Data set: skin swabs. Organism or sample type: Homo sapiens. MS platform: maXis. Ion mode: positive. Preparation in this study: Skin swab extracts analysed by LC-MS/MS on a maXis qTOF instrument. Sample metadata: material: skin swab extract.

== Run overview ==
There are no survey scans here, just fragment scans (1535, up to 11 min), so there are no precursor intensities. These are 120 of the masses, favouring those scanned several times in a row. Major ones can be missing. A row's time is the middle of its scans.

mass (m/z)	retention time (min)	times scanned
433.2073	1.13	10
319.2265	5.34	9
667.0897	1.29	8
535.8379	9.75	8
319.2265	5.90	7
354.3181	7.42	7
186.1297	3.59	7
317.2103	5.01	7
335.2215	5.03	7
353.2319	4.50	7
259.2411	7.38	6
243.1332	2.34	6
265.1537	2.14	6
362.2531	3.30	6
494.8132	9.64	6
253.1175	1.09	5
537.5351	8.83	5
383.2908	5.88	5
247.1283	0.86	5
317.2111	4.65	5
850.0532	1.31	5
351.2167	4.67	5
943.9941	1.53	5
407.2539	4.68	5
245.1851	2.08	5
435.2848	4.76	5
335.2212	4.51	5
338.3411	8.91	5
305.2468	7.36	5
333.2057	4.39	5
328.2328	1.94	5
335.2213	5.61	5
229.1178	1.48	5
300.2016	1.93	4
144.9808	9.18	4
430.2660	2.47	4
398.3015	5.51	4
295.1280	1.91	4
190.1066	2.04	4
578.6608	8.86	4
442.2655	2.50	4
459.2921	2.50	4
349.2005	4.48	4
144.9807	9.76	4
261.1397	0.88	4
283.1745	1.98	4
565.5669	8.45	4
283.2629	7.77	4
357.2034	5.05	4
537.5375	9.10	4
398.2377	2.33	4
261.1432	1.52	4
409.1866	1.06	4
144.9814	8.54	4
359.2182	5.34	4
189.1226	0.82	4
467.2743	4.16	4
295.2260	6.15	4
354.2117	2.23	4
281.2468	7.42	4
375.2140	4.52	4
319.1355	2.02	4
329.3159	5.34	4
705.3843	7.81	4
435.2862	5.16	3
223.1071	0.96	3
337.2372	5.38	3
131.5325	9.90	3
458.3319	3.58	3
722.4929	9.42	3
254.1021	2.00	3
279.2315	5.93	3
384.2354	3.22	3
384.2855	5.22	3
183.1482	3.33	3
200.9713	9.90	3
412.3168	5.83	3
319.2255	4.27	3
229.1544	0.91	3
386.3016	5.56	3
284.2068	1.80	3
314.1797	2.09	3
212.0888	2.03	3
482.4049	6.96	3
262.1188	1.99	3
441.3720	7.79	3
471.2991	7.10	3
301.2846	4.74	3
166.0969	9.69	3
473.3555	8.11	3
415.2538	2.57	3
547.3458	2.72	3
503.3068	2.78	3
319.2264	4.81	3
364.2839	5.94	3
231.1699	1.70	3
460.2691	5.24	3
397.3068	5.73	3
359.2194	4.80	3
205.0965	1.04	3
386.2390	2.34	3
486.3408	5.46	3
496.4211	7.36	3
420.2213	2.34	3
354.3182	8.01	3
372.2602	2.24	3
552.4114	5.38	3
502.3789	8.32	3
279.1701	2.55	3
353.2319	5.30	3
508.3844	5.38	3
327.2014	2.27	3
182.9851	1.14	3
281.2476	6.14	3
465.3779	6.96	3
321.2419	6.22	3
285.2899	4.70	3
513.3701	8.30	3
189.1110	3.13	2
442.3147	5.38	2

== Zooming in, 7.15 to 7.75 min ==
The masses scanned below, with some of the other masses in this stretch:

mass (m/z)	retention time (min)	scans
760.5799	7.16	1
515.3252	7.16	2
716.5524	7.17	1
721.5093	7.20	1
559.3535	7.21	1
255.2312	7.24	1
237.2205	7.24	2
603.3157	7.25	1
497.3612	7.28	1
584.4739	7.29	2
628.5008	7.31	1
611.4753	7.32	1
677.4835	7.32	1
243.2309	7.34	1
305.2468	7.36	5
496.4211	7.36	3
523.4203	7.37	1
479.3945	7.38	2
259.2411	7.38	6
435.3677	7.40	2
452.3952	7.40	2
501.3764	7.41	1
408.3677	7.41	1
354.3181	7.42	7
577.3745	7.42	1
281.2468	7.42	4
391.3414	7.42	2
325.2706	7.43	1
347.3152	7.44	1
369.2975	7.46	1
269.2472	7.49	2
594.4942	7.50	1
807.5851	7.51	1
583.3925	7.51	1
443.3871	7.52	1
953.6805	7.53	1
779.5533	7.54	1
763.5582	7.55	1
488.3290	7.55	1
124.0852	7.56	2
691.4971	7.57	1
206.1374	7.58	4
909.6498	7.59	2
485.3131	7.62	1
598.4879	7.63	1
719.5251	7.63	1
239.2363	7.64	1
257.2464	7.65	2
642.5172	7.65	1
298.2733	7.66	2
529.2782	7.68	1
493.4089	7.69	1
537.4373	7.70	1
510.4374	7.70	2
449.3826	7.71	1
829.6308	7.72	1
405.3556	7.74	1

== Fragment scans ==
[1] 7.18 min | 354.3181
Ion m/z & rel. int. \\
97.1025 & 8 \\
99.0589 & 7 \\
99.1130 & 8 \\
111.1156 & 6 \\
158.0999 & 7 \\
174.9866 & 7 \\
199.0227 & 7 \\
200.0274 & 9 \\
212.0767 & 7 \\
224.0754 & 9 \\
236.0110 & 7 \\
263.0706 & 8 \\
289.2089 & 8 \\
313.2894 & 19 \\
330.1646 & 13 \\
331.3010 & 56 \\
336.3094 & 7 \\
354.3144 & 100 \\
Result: Neutral losses: H2O to 336.3094. Low-mass fragments fit 111.1156 C8H15+, 97.1025 C7H13+.

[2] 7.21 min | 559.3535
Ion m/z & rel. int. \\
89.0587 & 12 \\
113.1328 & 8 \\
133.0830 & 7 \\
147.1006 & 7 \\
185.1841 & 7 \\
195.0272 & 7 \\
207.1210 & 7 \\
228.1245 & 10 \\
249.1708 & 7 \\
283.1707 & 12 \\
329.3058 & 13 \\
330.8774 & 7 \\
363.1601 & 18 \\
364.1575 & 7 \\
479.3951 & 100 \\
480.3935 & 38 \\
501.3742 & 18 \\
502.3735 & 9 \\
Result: Low-mass fragments fit 113.1328 C8H17+, 89.0587 C4H9O2+.

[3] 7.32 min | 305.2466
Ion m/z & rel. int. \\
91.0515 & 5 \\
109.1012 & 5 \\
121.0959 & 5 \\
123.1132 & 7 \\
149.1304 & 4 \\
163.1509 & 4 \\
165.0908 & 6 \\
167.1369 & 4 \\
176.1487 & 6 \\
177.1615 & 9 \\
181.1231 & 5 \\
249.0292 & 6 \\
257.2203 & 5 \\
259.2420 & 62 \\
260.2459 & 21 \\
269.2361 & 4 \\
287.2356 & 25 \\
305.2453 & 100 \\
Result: Neutral losses: H2O to 287.2356, CH2O2 to 259.2420. The ion is C20H33O2+. This scan alone may not settle the call. Confidence 0.97.
Candidates for C20H32O2 [M+H]+, with the chance of each: Dihydroisopimaric acid, CCC1(C)CCC2C(=CCC3C(C)(C(=O)O)CCCC23C)C1 (0.18) | 8(14)-Abietenic acid, CC(C)C1C=C2CCC3C(C)(C(=O)O)CCCC3(C)C2CC1 (0.04) | something else (0.78)

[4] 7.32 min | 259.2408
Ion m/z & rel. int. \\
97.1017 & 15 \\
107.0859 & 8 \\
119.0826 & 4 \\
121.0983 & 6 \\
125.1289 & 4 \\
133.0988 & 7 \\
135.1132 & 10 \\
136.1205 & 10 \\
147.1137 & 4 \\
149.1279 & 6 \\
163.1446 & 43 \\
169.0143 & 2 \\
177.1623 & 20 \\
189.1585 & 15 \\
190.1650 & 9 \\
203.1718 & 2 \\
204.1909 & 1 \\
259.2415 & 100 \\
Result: The ion is C19H31+. This scan alone may not settle the call.

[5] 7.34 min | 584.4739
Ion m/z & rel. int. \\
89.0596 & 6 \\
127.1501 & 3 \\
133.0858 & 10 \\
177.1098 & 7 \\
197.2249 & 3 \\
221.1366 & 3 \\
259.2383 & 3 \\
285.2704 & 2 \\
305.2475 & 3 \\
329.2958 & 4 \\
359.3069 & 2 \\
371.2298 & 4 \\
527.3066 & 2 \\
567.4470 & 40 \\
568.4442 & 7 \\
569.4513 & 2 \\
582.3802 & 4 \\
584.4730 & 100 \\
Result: Neutral losses: NH3 to 567.4470. C30H66NO9+; most likely C30H62O9 as [M+NH4]+. No structure assigned. This scan alone may not settle the call. Confidence 0.74.
Candidates for C30H62O9 [M+NH4]+, with the chance of each: CCCCCCCCCCCCCCOCCOCCOCCOCCOCCOCCOCCOCCO (0.31) | CCCCCCCCCCCCC(C)OCCOCCOCCOCCOCCOCCOCCOCCO (in silico) (0.03) | something else (0.66)

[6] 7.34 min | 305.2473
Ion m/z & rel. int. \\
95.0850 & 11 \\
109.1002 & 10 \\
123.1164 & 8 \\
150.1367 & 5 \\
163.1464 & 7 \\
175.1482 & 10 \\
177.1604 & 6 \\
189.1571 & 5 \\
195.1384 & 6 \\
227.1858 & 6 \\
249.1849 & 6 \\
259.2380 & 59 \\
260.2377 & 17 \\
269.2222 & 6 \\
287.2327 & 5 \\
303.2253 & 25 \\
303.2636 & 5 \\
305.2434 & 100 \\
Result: Neutral losses: C4H8 to 249.1849. Best ion formula, uncertain: C20H33O2+.

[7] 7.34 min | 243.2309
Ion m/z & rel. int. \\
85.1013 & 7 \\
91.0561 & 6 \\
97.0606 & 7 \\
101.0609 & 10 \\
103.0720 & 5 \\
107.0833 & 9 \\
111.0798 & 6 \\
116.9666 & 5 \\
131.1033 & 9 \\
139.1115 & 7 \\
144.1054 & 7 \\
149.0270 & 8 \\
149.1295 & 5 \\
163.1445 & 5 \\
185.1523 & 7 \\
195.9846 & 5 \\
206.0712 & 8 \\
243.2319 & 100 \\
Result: Best ion formula, uncertain: C15H31O2+.

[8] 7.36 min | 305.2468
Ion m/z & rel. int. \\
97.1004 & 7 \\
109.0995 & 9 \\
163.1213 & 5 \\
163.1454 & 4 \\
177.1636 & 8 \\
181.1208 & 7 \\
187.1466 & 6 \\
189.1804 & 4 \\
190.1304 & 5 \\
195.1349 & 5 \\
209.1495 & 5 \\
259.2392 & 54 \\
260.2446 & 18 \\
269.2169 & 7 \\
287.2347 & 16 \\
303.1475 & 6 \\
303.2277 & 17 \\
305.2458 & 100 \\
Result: Neutral losses: H2O to 287.2347, CH2O2 to 259.2392. C20H33O2+; most likely C20H32O2 as [M+H]+. No structure assigned. Confidence 0.80.
Candidates for C20H32O2 [M+H]+, with the chance of each: CC12CCCCC1CCC1C2CCC2(C)C(C(=O)O)CCC12 (0.29) | CC12CCCC1C1CCC3CCCC(C(=O)O)C3(C)C1CC2 (0.07) | CC12CCCC1C1CCC3CCC(C(=O)O)CC3(C)C1CC2 (0.04) | something else (0.60)

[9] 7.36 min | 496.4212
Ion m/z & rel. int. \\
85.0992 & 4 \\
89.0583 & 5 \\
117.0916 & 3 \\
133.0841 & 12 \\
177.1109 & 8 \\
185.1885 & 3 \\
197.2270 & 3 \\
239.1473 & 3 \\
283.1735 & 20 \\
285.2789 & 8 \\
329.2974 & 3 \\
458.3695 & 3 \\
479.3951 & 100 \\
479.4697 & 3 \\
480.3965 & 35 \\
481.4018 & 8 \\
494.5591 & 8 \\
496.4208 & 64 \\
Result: Neutral losses: NH3 to 479.3951. Tentatively 3,6,9,12,15,18-Hexaoxadotriacontan-1-ol, CCCCCCCCCCCCCCOCCOCCOCCOCCOCCOCCO or a related isomer (C26H54O7, [M+NH4]+). Confidence 0.64.

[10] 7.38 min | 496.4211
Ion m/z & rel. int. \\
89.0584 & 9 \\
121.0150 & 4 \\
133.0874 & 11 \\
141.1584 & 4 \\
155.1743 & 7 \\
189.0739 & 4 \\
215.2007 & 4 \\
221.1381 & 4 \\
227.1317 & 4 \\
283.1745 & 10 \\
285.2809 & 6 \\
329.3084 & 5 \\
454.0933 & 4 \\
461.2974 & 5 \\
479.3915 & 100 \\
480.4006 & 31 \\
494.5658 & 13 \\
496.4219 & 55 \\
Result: Neutral losses: NH3 to 479.3915. Best ion formula, uncertain: C26H58NO7+. This scan alone may not settle the call. Confidence 0.72.
Candidates for C26H54O7 [M+NH4]+, with the chance of each: 3,6,9,12,15,18-Hexaoxadotriacontan-1-ol, CCCCCCCCCCCCCCOCCOCCOCCOCCOCCOCCO (0.24) | something else (0.76)

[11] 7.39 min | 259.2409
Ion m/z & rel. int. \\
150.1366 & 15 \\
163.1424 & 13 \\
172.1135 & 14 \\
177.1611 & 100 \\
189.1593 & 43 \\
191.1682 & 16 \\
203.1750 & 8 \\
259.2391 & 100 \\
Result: Best ion formula, uncertain: C19H31+. This scan alone may not settle the call. Much of the strong signal is not assigned to this ion.

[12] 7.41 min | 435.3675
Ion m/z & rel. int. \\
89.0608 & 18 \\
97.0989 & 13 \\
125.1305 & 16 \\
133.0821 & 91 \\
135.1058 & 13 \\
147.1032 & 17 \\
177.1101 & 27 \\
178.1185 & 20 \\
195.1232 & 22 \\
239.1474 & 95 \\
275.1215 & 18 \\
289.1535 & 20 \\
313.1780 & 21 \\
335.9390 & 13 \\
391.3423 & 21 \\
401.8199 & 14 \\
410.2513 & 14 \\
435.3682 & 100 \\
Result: Best ion formula, uncertain: C24H51O6+. Confidence 0.65.
Candidates for C24H50O6 [M+H]+, with the chance of each: CCCCCCCCCCCCCCOCCOCCOCCOCCOCCO (0.48) | something else (0.52)

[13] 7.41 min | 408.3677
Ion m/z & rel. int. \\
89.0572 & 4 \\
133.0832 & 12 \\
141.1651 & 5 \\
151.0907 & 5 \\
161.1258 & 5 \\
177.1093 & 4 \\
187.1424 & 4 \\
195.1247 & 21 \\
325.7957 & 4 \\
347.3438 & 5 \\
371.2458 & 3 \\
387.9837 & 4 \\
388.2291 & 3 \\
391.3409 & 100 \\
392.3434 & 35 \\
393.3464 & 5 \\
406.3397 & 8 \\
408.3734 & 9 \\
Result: Neutral losses: NH3 to 391.3409. Tentatively 2-[2-[2-(2-tetradecoxyethoxy)ethoxy]ethoxy]ethanol, CCCCCCCCCCCCCCOCCOCCOCCOCCO or a related isomer (C22H46O5, [M+NH4]+). This scan alone may not settle the call. Confidence 0.57.

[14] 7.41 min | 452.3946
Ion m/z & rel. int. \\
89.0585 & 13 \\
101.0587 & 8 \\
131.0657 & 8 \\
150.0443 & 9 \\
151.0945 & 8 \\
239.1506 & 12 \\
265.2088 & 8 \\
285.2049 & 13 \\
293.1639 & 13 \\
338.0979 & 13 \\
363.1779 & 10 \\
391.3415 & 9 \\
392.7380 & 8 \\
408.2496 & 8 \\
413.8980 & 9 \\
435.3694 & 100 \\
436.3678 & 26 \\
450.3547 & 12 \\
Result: Neutral losses: NH3 to 435.3694. The ion is C24H54NO6+. This scan alone may not settle the call. Confidence 0.98.

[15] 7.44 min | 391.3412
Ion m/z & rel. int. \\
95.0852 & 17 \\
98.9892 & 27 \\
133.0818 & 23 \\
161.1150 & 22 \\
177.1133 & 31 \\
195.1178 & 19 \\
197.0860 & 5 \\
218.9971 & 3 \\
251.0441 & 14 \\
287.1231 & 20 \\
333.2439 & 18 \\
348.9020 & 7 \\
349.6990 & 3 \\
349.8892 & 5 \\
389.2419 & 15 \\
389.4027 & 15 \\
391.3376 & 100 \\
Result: Elutes with scan 13, and the two masses fit one molecule, C22H46O5, as [M+NH4]+ there and [M+H]+ here. So this ion is probably C22H47O5+.

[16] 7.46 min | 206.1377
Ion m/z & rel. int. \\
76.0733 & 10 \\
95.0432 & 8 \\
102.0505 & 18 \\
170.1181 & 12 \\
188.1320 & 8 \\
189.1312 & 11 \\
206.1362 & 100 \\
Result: Neutral losses: 2 H2O to 170.1181. The ion is C9H20NO4+. This scan alone may not settle the call.

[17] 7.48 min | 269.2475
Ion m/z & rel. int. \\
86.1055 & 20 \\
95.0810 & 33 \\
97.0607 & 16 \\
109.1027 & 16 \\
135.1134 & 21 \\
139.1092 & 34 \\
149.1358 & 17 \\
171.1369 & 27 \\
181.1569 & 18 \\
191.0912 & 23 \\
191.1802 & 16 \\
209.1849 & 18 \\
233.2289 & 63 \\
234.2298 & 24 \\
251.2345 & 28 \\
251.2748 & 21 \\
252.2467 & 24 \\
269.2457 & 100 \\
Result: Best ion formula, uncertain: C17H33O2+. Much of the strong signal is not assigned to this ion.

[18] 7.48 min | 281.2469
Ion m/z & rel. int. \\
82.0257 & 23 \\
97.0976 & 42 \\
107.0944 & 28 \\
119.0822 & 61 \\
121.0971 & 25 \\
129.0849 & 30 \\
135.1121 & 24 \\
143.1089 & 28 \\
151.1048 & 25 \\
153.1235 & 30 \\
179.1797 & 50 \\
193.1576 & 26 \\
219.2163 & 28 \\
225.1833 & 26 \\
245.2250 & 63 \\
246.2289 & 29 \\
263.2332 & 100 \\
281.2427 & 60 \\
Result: Neutral losses: 2 H2O to 245.2250, C4H8 to 225.1833.

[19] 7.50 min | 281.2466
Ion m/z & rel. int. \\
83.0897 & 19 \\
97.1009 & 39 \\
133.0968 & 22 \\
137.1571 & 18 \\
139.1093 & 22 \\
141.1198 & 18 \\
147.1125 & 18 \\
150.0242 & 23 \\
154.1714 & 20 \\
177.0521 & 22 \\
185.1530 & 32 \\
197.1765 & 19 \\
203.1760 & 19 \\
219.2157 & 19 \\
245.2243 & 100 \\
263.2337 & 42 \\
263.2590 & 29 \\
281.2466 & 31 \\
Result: Neutral losses: H2O to 263.2337, 2 H2O to 245.2243. C18H33O2+; most likely C18H32O2 as [M+H]+. No structure assigned.

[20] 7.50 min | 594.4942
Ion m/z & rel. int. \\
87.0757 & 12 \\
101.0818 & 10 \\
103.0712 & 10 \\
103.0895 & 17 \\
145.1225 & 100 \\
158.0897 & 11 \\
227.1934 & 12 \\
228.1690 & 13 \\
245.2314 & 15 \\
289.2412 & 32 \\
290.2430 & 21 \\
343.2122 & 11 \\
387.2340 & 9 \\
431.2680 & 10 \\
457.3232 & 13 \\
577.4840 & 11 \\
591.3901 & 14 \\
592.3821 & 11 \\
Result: The ion is C32H68NO8+. Confidence 0.94. Likely class: Organooxygen compounds. This scan alone may not settle the call.

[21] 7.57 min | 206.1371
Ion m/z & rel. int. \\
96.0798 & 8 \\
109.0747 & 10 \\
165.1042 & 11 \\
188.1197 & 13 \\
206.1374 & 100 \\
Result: Best ion formula, uncertain: C9H20NO4+. This scan alone may not settle the call.

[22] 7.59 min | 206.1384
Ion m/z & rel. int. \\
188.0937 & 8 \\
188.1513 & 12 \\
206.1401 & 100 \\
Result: Best ion formula, uncertain: C9H20NO4+. This scan alone may not settle the call.

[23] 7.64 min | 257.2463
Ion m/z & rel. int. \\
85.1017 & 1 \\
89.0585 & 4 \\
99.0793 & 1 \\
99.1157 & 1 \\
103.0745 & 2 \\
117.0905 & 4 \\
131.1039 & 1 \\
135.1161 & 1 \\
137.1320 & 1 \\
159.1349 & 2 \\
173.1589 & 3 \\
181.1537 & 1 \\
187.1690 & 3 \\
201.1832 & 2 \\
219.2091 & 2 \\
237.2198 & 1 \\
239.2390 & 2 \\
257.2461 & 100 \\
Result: C16H33O2+; most likely C16H32O2 as [M+H]+. No structure assigned. Confidence 1.00.

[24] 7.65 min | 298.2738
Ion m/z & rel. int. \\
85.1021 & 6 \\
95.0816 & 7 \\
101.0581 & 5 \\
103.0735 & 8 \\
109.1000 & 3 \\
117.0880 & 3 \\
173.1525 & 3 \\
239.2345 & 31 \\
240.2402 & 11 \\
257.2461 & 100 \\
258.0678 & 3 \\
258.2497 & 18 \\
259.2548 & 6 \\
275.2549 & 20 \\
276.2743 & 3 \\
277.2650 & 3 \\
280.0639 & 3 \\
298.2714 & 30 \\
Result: The ion is C18H36NO2+. Confidence 0.95.

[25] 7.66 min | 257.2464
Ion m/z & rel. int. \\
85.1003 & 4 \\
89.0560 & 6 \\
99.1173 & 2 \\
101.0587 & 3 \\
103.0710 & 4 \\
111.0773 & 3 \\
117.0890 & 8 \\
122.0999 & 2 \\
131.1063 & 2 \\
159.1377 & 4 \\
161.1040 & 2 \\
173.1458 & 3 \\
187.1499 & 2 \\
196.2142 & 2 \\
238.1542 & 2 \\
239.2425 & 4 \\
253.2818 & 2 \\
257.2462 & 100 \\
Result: The ion is C16H33O2+. This scan alone may not settle the call.

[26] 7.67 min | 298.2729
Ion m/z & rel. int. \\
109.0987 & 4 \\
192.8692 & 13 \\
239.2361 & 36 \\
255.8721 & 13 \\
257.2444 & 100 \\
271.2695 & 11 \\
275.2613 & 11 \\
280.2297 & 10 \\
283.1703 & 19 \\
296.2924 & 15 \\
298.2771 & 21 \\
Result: Best ion formula, uncertain: C18H36NO2+. Confidence 0.89.

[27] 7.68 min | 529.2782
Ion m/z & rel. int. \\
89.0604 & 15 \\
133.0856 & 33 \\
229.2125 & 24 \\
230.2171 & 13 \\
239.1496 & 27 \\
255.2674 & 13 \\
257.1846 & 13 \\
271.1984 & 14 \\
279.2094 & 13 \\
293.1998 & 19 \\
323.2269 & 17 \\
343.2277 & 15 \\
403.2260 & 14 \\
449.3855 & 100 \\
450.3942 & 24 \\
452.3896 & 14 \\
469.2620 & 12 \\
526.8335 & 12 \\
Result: Low-mass fragments fit 89.0604 C4H9O2+. Often a marker: 89.0604 (polyethylene glycol unit); isomers are possible.

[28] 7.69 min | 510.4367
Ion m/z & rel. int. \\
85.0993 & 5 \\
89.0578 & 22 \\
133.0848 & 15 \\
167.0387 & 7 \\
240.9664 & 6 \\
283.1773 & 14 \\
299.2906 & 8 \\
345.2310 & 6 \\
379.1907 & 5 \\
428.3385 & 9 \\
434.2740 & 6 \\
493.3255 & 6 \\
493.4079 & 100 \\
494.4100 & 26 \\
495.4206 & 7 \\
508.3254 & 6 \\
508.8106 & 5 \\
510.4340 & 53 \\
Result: The ion is C27H60NO7+. This ion alone may not settle the call. Confidence 0.95.

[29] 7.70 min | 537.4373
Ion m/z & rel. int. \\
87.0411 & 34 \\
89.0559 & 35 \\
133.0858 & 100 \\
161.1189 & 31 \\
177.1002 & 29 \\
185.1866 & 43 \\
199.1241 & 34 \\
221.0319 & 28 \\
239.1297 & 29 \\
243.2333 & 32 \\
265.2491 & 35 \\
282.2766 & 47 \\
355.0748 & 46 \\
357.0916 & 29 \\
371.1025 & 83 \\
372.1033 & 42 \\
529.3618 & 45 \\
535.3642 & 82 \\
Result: The ion is C29H61O8+. This scan alone may not settle the call. Much of the strong signal is not assigned to this ion.

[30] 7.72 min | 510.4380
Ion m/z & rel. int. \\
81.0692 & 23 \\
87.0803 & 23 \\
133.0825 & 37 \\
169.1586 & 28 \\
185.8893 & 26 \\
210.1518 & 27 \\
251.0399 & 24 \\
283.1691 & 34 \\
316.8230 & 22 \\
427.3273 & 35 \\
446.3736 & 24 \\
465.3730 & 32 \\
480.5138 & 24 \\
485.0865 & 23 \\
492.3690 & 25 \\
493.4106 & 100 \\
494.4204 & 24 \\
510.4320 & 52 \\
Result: Neutral losses: NH3 to 493.4106. The ion is C27H60NO7+. This scan alone may not settle the call. Much of the strong signal is not assigned to this ion.

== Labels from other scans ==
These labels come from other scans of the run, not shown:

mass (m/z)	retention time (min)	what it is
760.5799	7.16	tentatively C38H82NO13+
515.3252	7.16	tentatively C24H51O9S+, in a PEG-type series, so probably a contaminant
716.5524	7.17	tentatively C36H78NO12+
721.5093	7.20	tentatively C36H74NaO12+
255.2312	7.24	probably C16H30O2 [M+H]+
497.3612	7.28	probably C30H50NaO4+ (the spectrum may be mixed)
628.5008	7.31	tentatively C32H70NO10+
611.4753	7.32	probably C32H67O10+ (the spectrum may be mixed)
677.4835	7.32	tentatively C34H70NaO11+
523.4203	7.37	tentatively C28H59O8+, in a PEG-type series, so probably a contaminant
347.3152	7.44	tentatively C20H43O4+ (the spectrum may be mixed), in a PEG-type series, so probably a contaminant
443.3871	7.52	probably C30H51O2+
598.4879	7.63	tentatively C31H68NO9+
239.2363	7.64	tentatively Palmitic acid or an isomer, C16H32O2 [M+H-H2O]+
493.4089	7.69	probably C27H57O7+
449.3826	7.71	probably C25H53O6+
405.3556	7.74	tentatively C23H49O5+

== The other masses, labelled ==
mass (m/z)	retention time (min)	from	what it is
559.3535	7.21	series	likely an ethoxylated polymer, in a series 44.026 Da apart in neutral mass
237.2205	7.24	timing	probably [M+H-H2O]+ of the molecule that gives 255.2312 (C16H30O2)
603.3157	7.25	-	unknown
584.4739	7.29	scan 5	probably C30H62O9 [M+NH4]+
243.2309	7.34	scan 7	tentatively C15H31O2+
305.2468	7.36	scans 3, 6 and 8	probably C20H32O2 [M+H]+
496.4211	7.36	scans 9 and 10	tentatively 3,6,9,12,15,18-Hexaoxadotriacontan-1-ol or an isomer, C26H54O7 [M+NH4]+, usually a lab contaminant
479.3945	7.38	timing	probably [M+H]+ of the molecule that gives 496.4211 (tentatively 3,6,9,12,15,18-Hexaoxadotriacontan-1-ol or an isomer), usually a lab contaminant
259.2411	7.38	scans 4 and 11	probably C19H31+
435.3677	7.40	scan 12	tentatively C24H51O6+, in a PEG-type series, so probably a contaminant
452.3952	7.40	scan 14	probably C24H54NO6+
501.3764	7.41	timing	probably [M+Na]+ of the molecule that gives 496.4211 (tentatively 3,6,9,12,15,18-Hexaoxadotriacontan-1-ol or an isomer), usually a lab contaminant
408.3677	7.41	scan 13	tentatively 2-[2-[2-(2-tetradecoxyethoxy)ethoxy]ethoxy]ethanol or an isomer, C22H46O5 [M+NH4]+, usually a lab contaminant
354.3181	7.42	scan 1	unknown
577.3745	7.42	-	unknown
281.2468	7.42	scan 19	probably C18H32O2 [M+H]+
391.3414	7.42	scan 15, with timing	probably [M+H]+ of the molecule that gives 408.3677 (C22H46O5), usually a lab contaminant
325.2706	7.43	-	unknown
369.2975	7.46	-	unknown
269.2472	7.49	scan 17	tentatively C17H33O2+ (the spectrum may be mixed)
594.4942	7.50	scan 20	probably C32H68NO8+
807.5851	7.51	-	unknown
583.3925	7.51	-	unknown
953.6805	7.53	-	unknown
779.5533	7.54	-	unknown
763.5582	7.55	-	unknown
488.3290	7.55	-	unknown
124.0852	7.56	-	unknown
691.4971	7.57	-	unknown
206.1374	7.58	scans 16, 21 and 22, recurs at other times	probably C9H20NO4+ (perhaps background, or a peak's tail)
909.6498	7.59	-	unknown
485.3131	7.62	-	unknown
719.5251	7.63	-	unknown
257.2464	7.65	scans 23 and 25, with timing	probably [M+H]+ of the molecule that gives 239.2363 (tentatively Palmitic acid or an isomer)
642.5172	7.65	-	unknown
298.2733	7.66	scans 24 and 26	C18H36NO2+
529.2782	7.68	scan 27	unknown
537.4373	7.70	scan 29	probably C29H61O8+ (the spectrum may be mixed)
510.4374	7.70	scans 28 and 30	probably C27H60NO7+
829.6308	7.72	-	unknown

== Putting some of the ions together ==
- At 7.24 min, 2 masses probably come from one molecule, C16H30O2: 255.2312 [M+H]+ and 237.2205 [M+H-H2O]+.
- At 7.36 min, 3 masses probably come from one molecule, tentatively 3,6,9,12,15,18-Hexaoxadotriacontan-1-ol or an isomer (C26H54O7), usually a lab contaminant: 496.4211 [M+NH4]+, 479.3945 [M+H]+ and 501.3764 [M+Na]+.
- At 7.41 min, 2 masses probably come from one molecule, tentatively 2-[2-[2-(2-tetradecoxyethoxy)ethoxy]ethoxy]ethanol or an isomer (C22H46O5), usually a lab contaminant: 408.3677 [M+NH4]+ and 391.3414 [M+H]+.
- At 7.64 min, 2 masses probably come from one molecule, tentatively Palmitic acid or an isomer (C16H32O2): 239.2363 [M+H-H2O]+ and 257.2464 [M+H]+.